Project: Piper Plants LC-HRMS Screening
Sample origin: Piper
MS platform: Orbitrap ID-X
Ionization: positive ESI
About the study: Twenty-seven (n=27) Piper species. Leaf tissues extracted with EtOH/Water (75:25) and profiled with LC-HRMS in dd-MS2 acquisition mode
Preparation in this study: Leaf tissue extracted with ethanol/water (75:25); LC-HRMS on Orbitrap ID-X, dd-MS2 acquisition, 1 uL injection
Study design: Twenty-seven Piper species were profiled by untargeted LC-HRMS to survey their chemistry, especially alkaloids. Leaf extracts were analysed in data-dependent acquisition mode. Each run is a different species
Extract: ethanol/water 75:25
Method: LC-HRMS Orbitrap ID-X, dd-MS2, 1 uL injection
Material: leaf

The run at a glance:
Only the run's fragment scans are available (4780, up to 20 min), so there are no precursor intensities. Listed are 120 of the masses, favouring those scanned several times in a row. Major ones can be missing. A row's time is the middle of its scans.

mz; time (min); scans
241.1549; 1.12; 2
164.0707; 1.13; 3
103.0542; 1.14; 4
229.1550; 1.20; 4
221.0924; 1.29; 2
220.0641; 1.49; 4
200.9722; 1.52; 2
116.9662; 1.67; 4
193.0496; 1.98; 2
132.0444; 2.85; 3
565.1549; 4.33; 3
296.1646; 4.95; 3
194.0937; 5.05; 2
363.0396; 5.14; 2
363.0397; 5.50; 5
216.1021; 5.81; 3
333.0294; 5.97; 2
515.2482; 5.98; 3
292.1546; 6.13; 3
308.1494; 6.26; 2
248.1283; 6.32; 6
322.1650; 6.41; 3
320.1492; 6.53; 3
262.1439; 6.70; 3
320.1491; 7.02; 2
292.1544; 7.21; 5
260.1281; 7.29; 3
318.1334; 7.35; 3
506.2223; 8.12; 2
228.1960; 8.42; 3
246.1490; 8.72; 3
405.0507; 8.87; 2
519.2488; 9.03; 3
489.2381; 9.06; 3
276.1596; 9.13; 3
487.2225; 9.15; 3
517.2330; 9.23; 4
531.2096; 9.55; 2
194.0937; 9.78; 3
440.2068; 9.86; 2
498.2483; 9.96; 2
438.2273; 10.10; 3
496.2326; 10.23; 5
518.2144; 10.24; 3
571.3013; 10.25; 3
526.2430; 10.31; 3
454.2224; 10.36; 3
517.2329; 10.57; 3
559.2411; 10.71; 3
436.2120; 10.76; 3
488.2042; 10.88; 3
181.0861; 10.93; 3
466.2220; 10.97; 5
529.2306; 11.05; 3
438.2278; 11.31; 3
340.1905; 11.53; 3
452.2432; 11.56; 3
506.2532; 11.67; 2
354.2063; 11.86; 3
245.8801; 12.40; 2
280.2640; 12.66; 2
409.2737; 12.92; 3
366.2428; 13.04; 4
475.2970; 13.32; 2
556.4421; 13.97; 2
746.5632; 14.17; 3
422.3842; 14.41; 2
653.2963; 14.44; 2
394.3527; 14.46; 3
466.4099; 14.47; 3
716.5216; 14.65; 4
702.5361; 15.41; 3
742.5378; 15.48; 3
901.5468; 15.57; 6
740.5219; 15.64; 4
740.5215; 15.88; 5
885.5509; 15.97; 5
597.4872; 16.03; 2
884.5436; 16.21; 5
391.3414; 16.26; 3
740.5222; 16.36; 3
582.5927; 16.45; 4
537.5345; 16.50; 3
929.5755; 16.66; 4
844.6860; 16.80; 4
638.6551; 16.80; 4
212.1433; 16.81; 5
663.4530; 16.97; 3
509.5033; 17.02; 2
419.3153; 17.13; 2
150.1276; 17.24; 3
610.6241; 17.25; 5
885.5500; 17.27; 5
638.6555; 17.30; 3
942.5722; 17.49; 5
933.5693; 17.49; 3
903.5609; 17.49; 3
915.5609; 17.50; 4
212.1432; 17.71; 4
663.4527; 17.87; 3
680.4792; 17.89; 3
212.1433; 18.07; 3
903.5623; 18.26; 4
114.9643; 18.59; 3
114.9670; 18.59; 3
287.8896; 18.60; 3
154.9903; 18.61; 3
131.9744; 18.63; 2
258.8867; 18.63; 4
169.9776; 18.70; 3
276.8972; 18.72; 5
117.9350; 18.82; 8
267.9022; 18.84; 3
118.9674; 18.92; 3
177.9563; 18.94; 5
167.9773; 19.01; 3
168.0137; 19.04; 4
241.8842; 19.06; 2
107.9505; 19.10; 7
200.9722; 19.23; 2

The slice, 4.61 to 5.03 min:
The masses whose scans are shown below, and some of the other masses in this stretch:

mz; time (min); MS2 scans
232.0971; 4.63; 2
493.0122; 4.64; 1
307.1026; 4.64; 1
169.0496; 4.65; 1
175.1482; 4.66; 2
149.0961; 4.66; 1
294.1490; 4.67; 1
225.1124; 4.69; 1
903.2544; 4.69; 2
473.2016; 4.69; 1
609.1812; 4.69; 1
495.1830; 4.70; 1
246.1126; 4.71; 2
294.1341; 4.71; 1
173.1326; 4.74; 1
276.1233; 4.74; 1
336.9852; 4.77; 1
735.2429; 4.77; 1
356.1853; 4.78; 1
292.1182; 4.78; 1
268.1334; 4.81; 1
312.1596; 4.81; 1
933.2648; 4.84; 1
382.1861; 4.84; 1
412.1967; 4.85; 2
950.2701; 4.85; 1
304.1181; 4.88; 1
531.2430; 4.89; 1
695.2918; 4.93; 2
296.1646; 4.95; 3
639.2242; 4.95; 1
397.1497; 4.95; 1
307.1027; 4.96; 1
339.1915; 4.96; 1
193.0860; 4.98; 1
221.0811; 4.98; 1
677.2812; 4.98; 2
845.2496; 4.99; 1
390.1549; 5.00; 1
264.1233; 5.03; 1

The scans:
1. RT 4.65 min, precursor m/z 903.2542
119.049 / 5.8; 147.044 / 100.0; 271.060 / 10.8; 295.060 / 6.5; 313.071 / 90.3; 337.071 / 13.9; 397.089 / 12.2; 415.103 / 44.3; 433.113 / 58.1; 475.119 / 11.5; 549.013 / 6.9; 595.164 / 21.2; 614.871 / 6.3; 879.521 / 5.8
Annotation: Likely formula C42H46O22 ([M+H]+, ion C42H47O22+).
Annotated peaks: 595.164 C27H31O15+; 549.013 C22H13O17+; 433.113 C21H21O10+; 337.071 C19H13O6+; 313.071 C17H13O6+; 295.060 C17H11O5+; 271.060 C15H11O5+; 147.044 C9H7O2+; 119.049 C8H7O+

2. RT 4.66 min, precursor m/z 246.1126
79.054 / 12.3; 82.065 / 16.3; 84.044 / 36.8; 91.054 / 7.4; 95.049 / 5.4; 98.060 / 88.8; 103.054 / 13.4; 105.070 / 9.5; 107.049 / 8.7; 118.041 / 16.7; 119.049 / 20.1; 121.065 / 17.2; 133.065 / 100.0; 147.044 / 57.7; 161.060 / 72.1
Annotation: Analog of Piperlotine A (COc1ccc(C=CC(=O)N2CCCC2)cc1); mass difference +13.9793, +O -H2. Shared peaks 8, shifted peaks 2. So [M+H]+ of C14H15NO3. The link is tentative.
Annotated peaks: 161.060 C10H9O2+; 147.044 C9H7O2+; 133.065 C9H9O+; 119.049 C8H7O+; 118.041 C8H6O+•; 105.070 C8H9+; 103.054 C8H7+; 98.060 C5H8NO+; 95.049 C6H7O+; 91.054 C7H7+; 84.044 C4H6NO+; 79.054 C6H7+

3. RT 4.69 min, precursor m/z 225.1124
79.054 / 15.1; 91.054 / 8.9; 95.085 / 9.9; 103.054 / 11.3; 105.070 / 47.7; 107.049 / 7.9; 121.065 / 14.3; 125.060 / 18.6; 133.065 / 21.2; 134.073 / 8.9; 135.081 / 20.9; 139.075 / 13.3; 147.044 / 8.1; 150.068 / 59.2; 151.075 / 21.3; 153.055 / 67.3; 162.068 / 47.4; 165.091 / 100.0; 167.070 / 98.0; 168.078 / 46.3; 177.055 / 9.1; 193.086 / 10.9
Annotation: The ion is C12H17O4+. Class: Benzene and substituted derivatives.
Ranked candidates: 1-(2,4,5-trimethoxyphenyl)propane-1,2-diol, COc1cc(OC)c(C(O)C(C)O)cc1OC as [M+H-H2O]+ 0.09; Acoramone, COc1cc(OC)c(OC)cc1CC(C)=O as [M+H]+ 0.06; none of these 0.85
Annotated peaks: 193.086 C11H13O3+; 177.055 C10H9O3+; 168.078 C9H12O3+•; 167.070 C9H11O3+; 165.091 C10H13O2+; 162.068 C10H10O2+•; 153.055 C8H9O3+; 151.075 C9H11O2+; 150.068 C9H10O2+•; 147.044 C9H7O2+; 139.075 C8H11O2+; 135.081 C9H11O+; 133.065 C9H9O+; 125.060 C7H9O2+; 121.065 C8H9O+; 107.049 C7H7O+; 105.070 C8H9+; 103.054 C8H7+; 95.085 C7H11+; 91.054 C7H7+; 79.054 C6H7+

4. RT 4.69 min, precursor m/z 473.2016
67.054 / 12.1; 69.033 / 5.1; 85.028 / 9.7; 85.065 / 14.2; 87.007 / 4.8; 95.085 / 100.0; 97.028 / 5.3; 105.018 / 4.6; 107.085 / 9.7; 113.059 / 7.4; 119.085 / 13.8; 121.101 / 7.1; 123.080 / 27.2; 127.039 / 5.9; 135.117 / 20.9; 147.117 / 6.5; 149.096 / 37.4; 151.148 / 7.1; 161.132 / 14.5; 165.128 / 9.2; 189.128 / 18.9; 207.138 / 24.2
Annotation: The ion is C22H33O11+.
Annotated peaks: 207.138 C13H19O2+; 189.128 C13H17O+; 165.128 C11H17O+; 161.132 C12H17+; 151.148 C11H19+; 149.096 C10H13O+; 147.117 C11H15+; 135.117 C10H15+; 127.039 C6H7O3+; 123.080 C8H11O+; 121.101 C9H13+; 119.085 C9H11+; 113.059 C6H9O2+; 107.085 C8H11+; 105.018 C3H5O4+; 97.028 C5H5O2+; 95.085 C7H11+; 87.007 C3H3O3+; 85.065 C5H9O+; 85.028 C4H5O2+; 69.033 C4H5O+; 67.054 C5H7+

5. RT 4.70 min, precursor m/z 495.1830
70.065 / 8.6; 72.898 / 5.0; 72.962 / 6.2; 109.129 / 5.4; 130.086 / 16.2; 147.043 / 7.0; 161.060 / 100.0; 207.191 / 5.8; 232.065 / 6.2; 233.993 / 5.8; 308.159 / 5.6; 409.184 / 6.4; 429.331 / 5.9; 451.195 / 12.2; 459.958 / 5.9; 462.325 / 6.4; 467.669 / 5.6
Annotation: Low-mass fragments fit 130.086 C6H12NO2+, 70.065 C4H8N+.

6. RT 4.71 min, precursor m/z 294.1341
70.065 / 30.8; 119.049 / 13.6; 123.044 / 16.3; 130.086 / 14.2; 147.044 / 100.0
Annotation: The ion is C15H20NO5+.
Annotated peaks: 147.044 C9H7O2+; 130.086 C6H12NO2+; 123.044 C7H7O2+; 119.049 C8H7O+; 70.065 C4H8N+

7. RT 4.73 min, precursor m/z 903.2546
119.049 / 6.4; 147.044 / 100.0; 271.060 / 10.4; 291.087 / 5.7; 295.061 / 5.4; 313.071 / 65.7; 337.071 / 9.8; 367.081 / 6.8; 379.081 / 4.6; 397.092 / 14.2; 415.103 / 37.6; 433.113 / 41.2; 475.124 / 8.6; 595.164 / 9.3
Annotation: Likely formula C42H46O22 ([M+H]+, ion C42H47O22+). Class: Flavonoids.
Annotated peaks: 595.164 C27H31O15+; 475.124 C23H23O11+; 433.113 C21H21O10+; 415.103 C21H19O9+; 397.092 C21H17O8+; 379.081 C21H15O7+; 367.081 C20H15O7+; 337.071 C19H13O6+; 313.071 C17H13O6+; 295.061 C17H11O5+; 271.060 C15H11O5+; 147.044 C9H7O2+; 119.049 C8H7O+

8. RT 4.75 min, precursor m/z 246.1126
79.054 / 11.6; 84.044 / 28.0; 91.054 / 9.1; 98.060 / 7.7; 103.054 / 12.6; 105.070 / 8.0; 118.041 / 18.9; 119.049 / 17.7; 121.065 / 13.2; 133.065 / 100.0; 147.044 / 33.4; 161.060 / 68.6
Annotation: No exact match. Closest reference: Piperlotine A, COc1ccc(C=CC(=O)N2CCCC2)cc1 ([M+H]+ 232.1332), shifted by +13.9793 (+O -H2). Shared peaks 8, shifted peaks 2. That gives C14H15NO3 ([M+H]+). Treat the relationship as a lead only.
Annotated peaks: 161.060 C10H9O2+; 147.044 C9H7O2+; 133.065 C9H9O+; 119.049 C8H7O+; 118.041 C8H6O+•; 105.070 C8H9+; 103.054 C8H7+; 98.060 C5H8NO+; 91.054 C7H7+; 84.044 C4H6NO+; 79.054 C6H7+

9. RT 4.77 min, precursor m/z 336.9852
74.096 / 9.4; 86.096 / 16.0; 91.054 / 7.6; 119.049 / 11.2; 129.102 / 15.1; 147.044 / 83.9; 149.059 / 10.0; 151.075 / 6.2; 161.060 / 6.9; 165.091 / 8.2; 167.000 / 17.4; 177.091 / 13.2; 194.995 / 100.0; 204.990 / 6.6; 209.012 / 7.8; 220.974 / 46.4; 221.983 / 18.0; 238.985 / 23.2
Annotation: Low-mass fragments fit 129.102 C6H13N2O+, 91.054 C7H7+, 86.096 C5H12N+, 74.096 C4H12N+. Commonly read as 86.096 (leucine or isoleucine immonium), though other structures fit.

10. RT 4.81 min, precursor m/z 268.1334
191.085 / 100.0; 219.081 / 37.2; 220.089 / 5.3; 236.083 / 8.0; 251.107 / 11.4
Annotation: The ion is C17H18NO2+.
Annotated peaks: 251.107 C17H15O2+; 219.081 C16H11O+; 191.085 C15H11+

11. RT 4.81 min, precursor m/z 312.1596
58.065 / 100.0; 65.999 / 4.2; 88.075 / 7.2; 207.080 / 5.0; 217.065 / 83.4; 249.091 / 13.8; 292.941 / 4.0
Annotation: The ion is C19H22NO3+.
Annotated peaks: 249.091 C17H13O2+; 217.065 C16H9O+; 207.080 C15H11O+; 88.075 C4H10NO+; 58.065 C3H8N+

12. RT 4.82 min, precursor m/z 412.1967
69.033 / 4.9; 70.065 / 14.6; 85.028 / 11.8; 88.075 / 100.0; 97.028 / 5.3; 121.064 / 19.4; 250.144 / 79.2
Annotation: The ion is C20H30NO8+.
Annotated peaks: 250.144 C14H20NO3+; 121.064 C8H9O+; 97.028 C5H5O2+; 88.075 C4H10NO+; 85.028 C4H5O2+; 70.065 C4H8N+; 69.033 C4H5O+

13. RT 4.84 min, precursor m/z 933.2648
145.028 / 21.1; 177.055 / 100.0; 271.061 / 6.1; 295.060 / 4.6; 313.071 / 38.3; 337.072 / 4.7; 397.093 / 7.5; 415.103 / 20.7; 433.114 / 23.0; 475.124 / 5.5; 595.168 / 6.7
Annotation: The ion is C43H49O23+. Class: Flavonoids.
Annotated peaks: 595.168 C20H35O20+; 475.124 C23H23O11+; 415.103 C21H19O9+; 295.060 C17H11O5+; 177.055 C10H9O3+; 145.028 C9H5O2+

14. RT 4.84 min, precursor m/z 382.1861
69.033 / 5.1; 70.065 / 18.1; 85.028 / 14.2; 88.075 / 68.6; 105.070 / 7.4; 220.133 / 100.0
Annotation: The ion is C19H28NO7+.
Annotated peaks: 220.133 C13H18NO2+; 105.070 C8H9+; 88.075 C4H10NO+; 85.028 C4H5O2+; 70.065 C4H8N+; 69.033 C4H5O+

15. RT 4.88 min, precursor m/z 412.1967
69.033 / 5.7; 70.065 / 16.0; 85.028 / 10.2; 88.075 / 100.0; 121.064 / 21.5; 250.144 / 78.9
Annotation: The ion is C20H30NO8+.
Annotated peaks: 250.144 C14H20NO3+; 121.064 C8H9O+; 88.075 C4H10NO+; 85.028 C4H5O2+; 70.065 C4H8N+; 69.033 C4H5O+

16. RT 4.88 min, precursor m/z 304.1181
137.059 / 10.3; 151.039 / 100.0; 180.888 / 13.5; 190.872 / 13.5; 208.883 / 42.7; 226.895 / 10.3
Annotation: Best ion formula, uncertain: C16H18NO5+.
Annotated peaks: 151.039 C8H7O3+; 137.059 C8H9O2+

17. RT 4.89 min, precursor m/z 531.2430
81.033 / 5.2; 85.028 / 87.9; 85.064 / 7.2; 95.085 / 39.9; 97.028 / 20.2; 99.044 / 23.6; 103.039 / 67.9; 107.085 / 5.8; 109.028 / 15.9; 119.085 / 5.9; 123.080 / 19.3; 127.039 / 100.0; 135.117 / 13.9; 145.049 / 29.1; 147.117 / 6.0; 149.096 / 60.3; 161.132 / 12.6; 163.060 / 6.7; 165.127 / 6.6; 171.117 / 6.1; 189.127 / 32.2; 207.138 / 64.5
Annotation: The ion is C25H39O12+.
Annotated peaks: 207.138 C13H19O2+; 189.127 C13H17O+; 171.117 C13H15+; 165.127 C11H17O+; 163.060 C6H11O5+; 161.132 C12H17+; 149.096 C10H13O+; 147.117 C11H15+; 145.049 C6H9O4+; 135.117 C10H15+; 127.039 C6H7O3+; 123.080 C8H11O+; 119.085 C9H11+; 109.028 C6H5O2+; 107.085 C8H11+; 103.039 C4H7O3+; 99.044 C5H7O2+; 97.028 C5H5O2+; 95.085 C7H11+; 85.064 C5H9O+; 85.028 C4H5O2+; 81.033 C5H5O+

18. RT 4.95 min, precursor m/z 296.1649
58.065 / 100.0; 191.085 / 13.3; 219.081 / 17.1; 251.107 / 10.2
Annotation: Likely formula C19H22NO2 ([M]+, ion C19H22NO2+). Class: Aporphines.
Ranked candidates for C19H22NO2 [M]+: COc1ccc2c(c1O)-c1cccc3c1C(C2)[N+](C)(C)CC3 0.14; COc1cc2c3c(c1O)-c1ccccc1CC3[N+](C)(C)CC2 (in silico) 0.12; Annonamine, COc1c(O)cc2c3c1-c1ccccc1CC3[N+](C)(C)CC2 0.08; none of these 0.66
Annotated peaks: 251.107 C17H15O2+; 219.081 C16H11O+; 191.085 C15H11+; 58.065 C3H8N+

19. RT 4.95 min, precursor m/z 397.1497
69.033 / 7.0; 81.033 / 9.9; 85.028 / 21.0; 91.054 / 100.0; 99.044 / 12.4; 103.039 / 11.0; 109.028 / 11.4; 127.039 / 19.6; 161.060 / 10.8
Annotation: The ion is C19H25O9+.
Annotated peaks: 161.060 C10H9O2+; 127.039 C6H7O3+; 109.028 C6H5O2+; 103.039 C4H7O3+; 99.044 C5H7O2+; 91.054 C7H7+; 85.028 C4H5O2+; 81.033 C5H5O+; 69.033 C4H5O+

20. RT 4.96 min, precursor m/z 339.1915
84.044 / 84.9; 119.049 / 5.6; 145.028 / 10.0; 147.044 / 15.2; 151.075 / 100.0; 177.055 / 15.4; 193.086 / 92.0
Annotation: Best ion formula, uncertain: C17H27N2O5+.
Annotated peaks: 193.086 C11H13O3+; 177.055 C10H9O3+; 151.075 C9H11O2+; 147.044 C9H7O2+; 145.028 C9H5O2+; 119.049 C8H7O+; 84.044 C4H6NO+

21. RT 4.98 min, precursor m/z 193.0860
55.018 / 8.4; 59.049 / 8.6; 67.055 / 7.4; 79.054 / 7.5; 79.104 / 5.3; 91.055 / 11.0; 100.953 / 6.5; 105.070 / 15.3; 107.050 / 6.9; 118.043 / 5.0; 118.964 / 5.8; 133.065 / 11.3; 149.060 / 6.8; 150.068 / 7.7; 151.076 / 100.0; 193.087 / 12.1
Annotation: The ion is C11H13O3+.

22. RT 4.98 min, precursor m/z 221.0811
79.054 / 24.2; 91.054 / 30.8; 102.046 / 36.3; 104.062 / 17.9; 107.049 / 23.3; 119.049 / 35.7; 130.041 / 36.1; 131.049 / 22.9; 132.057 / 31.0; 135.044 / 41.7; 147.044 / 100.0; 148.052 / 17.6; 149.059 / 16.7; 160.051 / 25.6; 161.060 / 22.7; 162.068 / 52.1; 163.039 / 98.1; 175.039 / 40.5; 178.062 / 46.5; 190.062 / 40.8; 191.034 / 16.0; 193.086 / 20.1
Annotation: C12H14O5, seen as [M+H-H2O]+. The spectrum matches 3,4,5-Trimethoxycinnamic acid, COc1cc(C=CC(=O)O)cc(OC)c1OC (MSI level 2).
Annotated peaks: 193.086 C11H13O3+; 191.034 C10H7O4+; 190.062 C11H10O3+•; 178.062 C10H10O3+•; 175.039 C10H7O3+; 163.039 C9H7O3+ caffeoyl acylium; 162.068 C10H10O2+•; 161.060 C10H9O2+; 160.051 C10H8O2+•; 149.059 C9H9O2+; 148.052 C9H8O2+•; 147.044 C9H7O2+ coumaroyl acylium; 135.044 C8H7O2+; 132.057 C9H8O+•; 131.049 C9H7O+; 130.041 C9H6O+•; 119.049 C8H7O+; 107.049 C7H7O+; 102.046 C8H6+•; 91.054 C7H7+ benzyl/tropylium; 79.054 C6H7+

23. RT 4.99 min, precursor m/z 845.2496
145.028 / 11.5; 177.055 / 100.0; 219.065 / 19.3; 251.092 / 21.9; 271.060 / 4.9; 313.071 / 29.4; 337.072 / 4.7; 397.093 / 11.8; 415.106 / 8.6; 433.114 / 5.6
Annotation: Likely formula C40H44O20 ([M+H]+, ion C40H45O20+). Class: Flavonoids.
Annotated peaks: 433.114 C21H21O10+; 415.106 C14H23O14+; 313.071 C17H13O6+; 271.060 C15H11O5+; 219.065 C12H11O4+; 177.055 C10H9O3+; 145.028 C9H5O2+

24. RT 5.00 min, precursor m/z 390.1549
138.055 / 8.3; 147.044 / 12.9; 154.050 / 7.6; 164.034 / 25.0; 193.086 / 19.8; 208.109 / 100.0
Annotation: The ion is C20H24NO7+.
Annotated peaks: 208.109 C12H16O3+•; 193.086 C11H13O3+; 164.034 C8H6NO3+; 154.050 C7H8NO3+; 147.044 C9H7O2+; 138.055 C7H8NO2+

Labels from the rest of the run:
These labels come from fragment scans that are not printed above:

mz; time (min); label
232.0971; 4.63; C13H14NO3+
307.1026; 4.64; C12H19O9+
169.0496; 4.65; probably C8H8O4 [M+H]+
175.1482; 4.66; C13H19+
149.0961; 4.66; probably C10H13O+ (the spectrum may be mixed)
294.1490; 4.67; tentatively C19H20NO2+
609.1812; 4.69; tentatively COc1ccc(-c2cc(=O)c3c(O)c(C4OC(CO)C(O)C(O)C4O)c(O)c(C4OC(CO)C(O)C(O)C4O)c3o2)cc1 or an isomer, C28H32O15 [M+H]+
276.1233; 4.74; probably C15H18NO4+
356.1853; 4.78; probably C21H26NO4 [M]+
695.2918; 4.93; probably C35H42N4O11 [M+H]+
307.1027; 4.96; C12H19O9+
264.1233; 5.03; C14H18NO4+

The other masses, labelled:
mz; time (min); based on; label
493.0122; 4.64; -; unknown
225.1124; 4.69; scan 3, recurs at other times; C12H17O4+ (perhaps background, or a peak's tail)
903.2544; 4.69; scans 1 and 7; probably C42H46O22 [M+H]+
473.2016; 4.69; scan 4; C22H33O11+
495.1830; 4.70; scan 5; unknown
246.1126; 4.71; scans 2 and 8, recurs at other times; probably C14H15NO3 [M+H]+ (perhaps background, or a peak's tail)
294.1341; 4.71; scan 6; C15H20NO5+
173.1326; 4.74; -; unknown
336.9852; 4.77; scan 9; unknown
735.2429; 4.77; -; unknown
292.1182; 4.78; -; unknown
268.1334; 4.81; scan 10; C17H18NO2+
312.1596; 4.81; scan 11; C19H22NO3+
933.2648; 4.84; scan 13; C43H49O23+
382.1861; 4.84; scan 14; C19H28NO7+
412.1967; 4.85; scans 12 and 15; C20H30NO8+
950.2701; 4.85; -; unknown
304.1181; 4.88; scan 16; tentatively C16H18NO5+
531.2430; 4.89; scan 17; C25H39O12+
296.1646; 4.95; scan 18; probably C19H22NO2 [M]+
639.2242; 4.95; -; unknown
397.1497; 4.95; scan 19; C19H25O9+
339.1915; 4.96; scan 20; tentatively C17H27N2O5+
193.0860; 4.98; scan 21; probably C11H13O3+
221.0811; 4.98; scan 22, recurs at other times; putatively 3,4,5-Trimethoxycinnamic acid, C12H14O5 [M+H-H2O]+ (perhaps background, or a peak's tail)
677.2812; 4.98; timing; probably [M+H-H2O]+ of the molecule that gives 695.2918 (C35H42N4O11)
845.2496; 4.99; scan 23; probably C40H44O20 [M+H]+
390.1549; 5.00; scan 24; C20H24NO7+

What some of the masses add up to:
- At 4.93 min, 2 masses probably come from one molecule, C35H42N4O11: 695.2918 [M+H]+ and 677.2812 [M+H-H2O]+.